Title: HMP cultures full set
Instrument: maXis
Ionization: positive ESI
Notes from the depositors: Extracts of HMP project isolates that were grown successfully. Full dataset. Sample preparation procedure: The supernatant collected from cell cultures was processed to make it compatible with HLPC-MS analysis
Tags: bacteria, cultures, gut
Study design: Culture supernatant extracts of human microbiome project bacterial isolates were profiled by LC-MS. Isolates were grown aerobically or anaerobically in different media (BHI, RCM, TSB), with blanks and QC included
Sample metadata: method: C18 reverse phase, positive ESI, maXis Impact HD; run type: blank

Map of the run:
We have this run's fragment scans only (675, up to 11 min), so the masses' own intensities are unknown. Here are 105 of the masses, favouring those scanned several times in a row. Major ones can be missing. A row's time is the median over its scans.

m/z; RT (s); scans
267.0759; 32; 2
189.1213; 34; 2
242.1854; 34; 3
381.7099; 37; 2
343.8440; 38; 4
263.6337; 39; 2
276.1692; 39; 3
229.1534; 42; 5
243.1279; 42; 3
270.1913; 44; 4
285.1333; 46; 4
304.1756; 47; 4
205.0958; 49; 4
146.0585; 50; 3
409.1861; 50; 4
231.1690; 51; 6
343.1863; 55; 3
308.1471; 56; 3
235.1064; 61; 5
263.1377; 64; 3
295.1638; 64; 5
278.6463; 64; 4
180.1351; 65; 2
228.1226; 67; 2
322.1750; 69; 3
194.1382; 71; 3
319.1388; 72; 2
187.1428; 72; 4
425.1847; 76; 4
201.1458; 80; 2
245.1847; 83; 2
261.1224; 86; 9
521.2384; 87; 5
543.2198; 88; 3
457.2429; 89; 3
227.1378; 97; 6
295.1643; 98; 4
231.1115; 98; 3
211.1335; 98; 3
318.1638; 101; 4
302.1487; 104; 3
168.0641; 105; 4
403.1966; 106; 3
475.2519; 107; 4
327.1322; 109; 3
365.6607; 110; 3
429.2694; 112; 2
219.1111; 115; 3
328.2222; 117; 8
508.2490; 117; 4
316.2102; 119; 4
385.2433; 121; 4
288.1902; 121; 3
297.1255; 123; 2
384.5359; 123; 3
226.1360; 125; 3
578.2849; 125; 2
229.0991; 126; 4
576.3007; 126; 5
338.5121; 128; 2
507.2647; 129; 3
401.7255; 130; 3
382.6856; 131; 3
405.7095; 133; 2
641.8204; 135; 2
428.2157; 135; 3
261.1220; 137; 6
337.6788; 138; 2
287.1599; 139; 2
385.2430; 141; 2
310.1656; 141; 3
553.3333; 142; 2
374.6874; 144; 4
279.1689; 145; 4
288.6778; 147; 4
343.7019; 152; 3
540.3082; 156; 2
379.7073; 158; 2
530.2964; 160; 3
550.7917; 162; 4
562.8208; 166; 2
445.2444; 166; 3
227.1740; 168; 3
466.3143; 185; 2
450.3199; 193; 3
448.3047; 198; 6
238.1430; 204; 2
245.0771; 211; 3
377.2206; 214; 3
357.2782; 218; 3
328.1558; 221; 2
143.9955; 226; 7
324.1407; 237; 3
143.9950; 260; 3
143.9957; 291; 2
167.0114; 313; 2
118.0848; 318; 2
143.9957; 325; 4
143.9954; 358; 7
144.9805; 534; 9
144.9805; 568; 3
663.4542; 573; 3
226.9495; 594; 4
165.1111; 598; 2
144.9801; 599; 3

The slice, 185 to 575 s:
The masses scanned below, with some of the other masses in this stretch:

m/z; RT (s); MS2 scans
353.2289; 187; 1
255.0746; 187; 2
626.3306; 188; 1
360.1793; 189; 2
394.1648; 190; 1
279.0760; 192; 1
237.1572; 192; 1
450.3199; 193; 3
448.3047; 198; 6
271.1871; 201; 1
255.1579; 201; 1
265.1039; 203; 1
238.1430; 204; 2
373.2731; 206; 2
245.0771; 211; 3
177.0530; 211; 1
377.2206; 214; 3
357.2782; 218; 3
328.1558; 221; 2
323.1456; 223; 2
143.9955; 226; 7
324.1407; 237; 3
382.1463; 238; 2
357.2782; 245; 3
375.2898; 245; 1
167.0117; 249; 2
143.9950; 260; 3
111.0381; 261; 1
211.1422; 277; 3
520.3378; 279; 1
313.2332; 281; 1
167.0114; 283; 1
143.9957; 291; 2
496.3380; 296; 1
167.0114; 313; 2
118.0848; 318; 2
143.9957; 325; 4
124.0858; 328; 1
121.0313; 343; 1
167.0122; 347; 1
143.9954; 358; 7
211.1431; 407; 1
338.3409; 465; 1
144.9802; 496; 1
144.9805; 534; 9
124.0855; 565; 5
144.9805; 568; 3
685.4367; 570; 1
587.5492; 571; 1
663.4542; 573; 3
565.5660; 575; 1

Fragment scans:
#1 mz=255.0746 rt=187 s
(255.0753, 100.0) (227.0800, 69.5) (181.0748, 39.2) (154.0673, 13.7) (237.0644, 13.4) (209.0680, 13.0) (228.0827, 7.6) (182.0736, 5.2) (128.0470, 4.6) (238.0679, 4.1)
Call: Likely formula C14H10N2O3 ([M+H]+, ion C14H11N2O3+). (p = 0.96).
Annotated peaks:
181.0748: C12H9N2+ (loss of C2H2O3)
227.0800: C13H11N2O2+ (loss of CO)
237.0644: C14H9N2O2+ (loss of H2O)
255.0753: C14H11N2O3+ precursor
Possible structures for C14H10N2O3 [M+H]+ (probability):
9H-Pyrido(3,4-b)indole-3-carboxylic acid, 1-acetyl-, CC(=O)c1nc(C(=O)O)cc2c1[nH]c1ccccc12 (0.15)
O=C(O)c1cc2c([nH]c3ccccc32)c(C=CO)n1 (in silico) (0.10)
other (0.75)

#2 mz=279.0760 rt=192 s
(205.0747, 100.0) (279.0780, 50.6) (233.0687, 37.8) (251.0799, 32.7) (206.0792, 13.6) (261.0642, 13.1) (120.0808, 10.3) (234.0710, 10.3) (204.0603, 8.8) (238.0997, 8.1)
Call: Likely formula C16H10N2O3 ([M+H]+, ion C16H11N2O3+). (p = 0.94).
Annotated peaks:
205.0747: C14H9N2+ (loss of C2H2O3)
233.0687: C15H9N2O+ (loss of CH2O2)
251.0799: C15H11N2O2+ (loss of CO)
261.0642: C16H9N2O2+ (loss of H2O)
279.0780: C16H11N2O3+ precursor
Possible structures for C16H10N2O3 [M+H]+ (probability):
1-(furan-3-yl)-9H-pyrido[3,4-b]indole-3-carboxylic acid, O=C(O)c1cc2c([nH]c3ccccc32)c(-c2ccoc2)n1 (0.34)
Dehydroxymethylflazine, O=C(O)c1cc2c([nH]c3ccccc32)c(-c2ccco2)n1 (0.08)
11-oxo-5,10-dihydroindolo[3,2-b]quinoline-9-carboxylic acid, O=C(O)c1cccc2c1[nH]c1c(=O)c3ccccc3[nH]c12 (0.05)
O=C(O)c1ccnc2cc(-c3cc4ccccc4o3)[nH]c12 (0.04)
other (0.49)

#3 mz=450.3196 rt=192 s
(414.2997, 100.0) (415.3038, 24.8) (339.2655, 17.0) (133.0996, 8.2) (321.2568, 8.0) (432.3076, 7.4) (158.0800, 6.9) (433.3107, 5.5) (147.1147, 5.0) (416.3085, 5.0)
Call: Glycoursodeoxycholic acid, CC(CCC(=O)NCC(=O)O)C1CCC2C3C(O)CC4CC(O)CCC4(C)C3CCC12C or a close isomer (C26H43NO5, [M+H]+). (p = 0.96). Class: Steroids and steroid derivatives.
Annotated peaks:
133.0996: C10H13+
158.0800: C7H12NO3+
321.2568: C24H33+
339.2655: C24H35O+
414.2997: C26H40NO3+ (loss of 2 H2O)
432.3076: C26H42NO4+ (loss of H2O)

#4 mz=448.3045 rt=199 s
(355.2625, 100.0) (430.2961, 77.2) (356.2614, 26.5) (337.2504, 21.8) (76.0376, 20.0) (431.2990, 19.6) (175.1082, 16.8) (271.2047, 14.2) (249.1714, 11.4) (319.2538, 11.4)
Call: Composition C26H42NO5+; not identified further. (p = 1.00). Class: Steroids and steroid derivatives.
Annotated peaks:
249.1714: C15H23NO2+•
271.2047: C19H27O+ (loss of C7H15NO4)
337.2504: C24H33O+
355.2625: C24H35O2+ (loss of C2H7NO3)
430.2961: C26H40NO4+ (loss of H2O)

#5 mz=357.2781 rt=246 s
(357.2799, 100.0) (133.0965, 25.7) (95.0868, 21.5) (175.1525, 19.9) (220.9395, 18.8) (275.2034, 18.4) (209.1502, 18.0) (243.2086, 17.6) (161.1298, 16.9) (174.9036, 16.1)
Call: Composition C24H37O2+; not identified further. A better scan would help confirm this. Some main peaks are unassigned, so the spectrum may be mixed.

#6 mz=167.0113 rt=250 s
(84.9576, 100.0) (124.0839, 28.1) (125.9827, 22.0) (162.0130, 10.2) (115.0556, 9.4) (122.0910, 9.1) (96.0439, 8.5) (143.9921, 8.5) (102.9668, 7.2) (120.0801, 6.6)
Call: Likely inorganic or metal-containing ion. (p = 0.80)

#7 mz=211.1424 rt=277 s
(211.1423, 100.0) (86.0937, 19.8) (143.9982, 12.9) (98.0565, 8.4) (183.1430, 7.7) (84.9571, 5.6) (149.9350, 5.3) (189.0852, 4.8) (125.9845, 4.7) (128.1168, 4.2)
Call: Composition C11H19N2O2+; not identified further. A better scan would help confirm this.

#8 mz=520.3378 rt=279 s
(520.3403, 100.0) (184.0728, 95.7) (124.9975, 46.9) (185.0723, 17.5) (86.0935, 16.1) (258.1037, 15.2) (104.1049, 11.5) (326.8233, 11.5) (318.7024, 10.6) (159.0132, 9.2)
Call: A weak lead: LPC 18:2, C26H50NO7P, [M+H]+. (p = 0.64).
Annotated peaks:
184.0728: C5H15NO4P+
520.3403: C26H51NO7P+ precursor

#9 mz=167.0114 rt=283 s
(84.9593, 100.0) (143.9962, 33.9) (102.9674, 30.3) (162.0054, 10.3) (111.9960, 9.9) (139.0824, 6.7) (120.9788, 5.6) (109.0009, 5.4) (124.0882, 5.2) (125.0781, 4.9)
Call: Likely inorganic or metal-containing ion. (p = 0.80)

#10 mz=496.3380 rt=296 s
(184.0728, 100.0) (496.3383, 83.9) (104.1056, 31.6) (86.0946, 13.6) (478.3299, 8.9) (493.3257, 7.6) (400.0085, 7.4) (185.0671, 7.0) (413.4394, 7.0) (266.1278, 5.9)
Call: Fragments are those of a lysophosphatidylcholine. Mass fits LPC 16:0, C24H50NO7P, as [M+H]+.
Annotated peaks:
104.1056: C5H14NO+
184.0728: C5H15NO4P+
478.3299: C24H49NO6P+ (loss of H2O)
496.3383: C24H51NO7P+ precursor

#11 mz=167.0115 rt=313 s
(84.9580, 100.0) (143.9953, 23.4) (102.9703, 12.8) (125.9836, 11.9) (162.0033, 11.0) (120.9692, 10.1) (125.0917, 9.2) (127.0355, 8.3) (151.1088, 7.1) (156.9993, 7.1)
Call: Likely inorganic or metal-containing ion. (p = 0.80)

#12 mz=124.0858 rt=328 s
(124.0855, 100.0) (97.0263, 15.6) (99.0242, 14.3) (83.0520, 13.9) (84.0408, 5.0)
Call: Best ion formula, uncertain: C6H10N3+. A better scan would help confirm this.

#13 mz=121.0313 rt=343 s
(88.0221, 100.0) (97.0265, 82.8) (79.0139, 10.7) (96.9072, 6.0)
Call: Best ion formula, uncertain: C4H9O2S+. Some main peaks are unassigned, so the spectrum may be mixed.

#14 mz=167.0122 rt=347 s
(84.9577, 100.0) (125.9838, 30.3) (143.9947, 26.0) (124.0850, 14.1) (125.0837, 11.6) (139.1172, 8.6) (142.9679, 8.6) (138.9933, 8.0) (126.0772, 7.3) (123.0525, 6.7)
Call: Likely calcium adduct ion: CaC5H7N2O2+. A better scan would help confirm this. (p = 0.82)

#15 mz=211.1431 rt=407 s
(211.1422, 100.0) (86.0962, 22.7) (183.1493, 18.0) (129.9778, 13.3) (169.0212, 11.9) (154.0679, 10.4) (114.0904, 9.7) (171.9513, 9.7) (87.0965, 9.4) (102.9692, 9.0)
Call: [M+H]+ of C11H18N2O2; a weak lead is Cyclo(proline-leucine), CC(C)CC1NC(=O)C2CCCN2C1=O or something close to it.

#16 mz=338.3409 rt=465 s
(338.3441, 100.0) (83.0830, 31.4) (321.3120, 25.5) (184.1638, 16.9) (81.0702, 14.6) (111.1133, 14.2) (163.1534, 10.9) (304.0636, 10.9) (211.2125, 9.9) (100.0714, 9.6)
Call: Mass differences fit NH3 to 321.3120. By mass alone: 81.0702 C6H9+.

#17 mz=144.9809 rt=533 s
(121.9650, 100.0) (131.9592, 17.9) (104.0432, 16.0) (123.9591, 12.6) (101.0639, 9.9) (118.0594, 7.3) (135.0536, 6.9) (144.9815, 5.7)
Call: Likely inorganic or metal-containing ion. (p = 0.80)

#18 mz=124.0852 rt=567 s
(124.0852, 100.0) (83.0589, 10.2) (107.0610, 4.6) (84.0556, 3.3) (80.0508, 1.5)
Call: Best ion formula, uncertain: C4H11N3Na+. A better scan would help confirm this. (p = 0.68)

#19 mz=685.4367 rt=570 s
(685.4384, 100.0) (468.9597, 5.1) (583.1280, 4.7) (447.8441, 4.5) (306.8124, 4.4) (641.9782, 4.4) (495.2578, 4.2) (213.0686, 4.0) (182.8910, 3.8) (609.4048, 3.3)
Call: Best ion formula, uncertain: C42H63NaO4P+. A better scan would help confirm this.

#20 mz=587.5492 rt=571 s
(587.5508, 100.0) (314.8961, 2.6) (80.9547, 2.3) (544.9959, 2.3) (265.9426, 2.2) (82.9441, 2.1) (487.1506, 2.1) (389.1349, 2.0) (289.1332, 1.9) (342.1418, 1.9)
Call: Composition C36H72N2NaO2+; not identified further. This ion alone may not settle the call.

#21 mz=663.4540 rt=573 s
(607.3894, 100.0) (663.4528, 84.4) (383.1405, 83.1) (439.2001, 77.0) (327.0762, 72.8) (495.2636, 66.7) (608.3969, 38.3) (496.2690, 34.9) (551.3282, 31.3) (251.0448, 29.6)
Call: [M+H]+ of C42H63O4P. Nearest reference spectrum Tris(2,4-di-tert-butylphenyl)phosphate, CC(C)(C)c1ccc(OP(=O)(Oc2ccc(C(C)(C)C)cc2C(C)(C)C)Oc2ccc(C(C)(C)C)cc2C(C)(C)C)c(C(C)(C)C)c1; the fit is partial, so an isomer is as likely.
Annotated peaks:
327.0762: C18H16O4P+
383.1405: C22H24O4P+
439.2001: C26H32O4P+
495.2636: C30H40O4P+ (loss of C12H24)
496.2690: C30H41O4P+•
551.3282: C34H48O4P+ (loss of C8H16)
607.3894: C38H56O4P+ (loss of C4H8)
608.3969: C38H57O4P+•
663.4528: C42H64O4P+ precursor

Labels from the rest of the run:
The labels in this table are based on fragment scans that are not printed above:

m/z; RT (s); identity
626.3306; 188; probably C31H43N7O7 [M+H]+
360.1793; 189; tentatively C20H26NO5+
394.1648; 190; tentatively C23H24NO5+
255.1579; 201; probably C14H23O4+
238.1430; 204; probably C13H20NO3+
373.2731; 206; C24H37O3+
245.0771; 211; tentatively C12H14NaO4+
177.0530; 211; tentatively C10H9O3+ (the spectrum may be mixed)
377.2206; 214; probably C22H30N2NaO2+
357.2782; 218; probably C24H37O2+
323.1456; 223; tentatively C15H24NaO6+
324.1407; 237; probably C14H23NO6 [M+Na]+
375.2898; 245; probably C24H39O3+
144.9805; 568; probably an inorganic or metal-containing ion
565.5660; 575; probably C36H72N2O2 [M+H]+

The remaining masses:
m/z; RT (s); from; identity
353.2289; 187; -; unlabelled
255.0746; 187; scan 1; probably C14H10N2O3 [M+H]+
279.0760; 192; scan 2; probably C16H10N2O3 [M+H]+
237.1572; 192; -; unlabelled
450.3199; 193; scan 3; Glycoursodeoxycholic acid or an isomer, C26H43NO5 [M+H]+
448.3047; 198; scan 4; C26H42NO5+
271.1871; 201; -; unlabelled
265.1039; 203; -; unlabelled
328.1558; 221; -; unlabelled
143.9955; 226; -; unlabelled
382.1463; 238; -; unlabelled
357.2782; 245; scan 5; probably C24H37O2+ (the spectrum may be mixed)
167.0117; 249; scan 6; probably an inorganic or metal-containing ion
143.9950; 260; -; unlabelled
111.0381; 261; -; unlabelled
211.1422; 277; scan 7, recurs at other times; probably C11H19N2O2+ (perhaps background, or a peak's tail)
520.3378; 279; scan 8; tentatively LPC 18:2, C26H50NO7P [M+H]+
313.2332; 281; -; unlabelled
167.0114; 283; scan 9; probably an inorganic or metal-containing ion
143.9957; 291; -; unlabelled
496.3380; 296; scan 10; LPC 16:0, C24H50NO7P [M+H]+
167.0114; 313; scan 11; probably an inorganic or metal-containing ion
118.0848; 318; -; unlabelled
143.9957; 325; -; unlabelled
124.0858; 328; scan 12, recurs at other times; tentatively C6H10N3+ (perhaps background, or a peak's tail)
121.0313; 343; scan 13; tentatively C4H9O2S+ (the spectrum may be mixed)
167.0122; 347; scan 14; probably a calcium adduct ion
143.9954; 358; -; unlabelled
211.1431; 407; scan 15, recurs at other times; tentatively Cyclo(proline-leucine) or an isomer, C11H18N2O2 [M+H]+ (perhaps background, or a peak's tail)
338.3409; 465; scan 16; unlabelled
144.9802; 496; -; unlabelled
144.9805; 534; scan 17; probably an inorganic or metal-containing ion
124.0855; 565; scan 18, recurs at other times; tentatively C4H11N3Na+ (perhaps background, or a peak's tail)
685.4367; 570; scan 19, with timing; probably [M+Na]+ of the molecule that gives 663.4542 (tentatively Tris(2,4-di-tert-butylphenyl)phosphate or an isomer), usually a lab contaminant
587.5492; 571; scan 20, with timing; probably [M+Na]+ of the molecule that gives 565.5660 (C36H72N2O2)
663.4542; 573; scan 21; tentatively Tris(2,4-di-tert-butylphenyl)phosphate or an isomer, C42H63O4P [M+H]+, usually a lab contaminant

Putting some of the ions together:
- At 573 s, 2 masses probably come from one molecule, tentatively Tris(2,4-di-tert-butylphenyl)phosphate or an isomer (C42H63O4P), usually a lab contaminant: 663.4542 [M+H]+ and 685.4367 [M+Na]+.
- At 575 s, 2 masses probably come from one molecule, C36H72N2O2: 565.5660 [M+H]+ and 587.5492 [M+Na]+.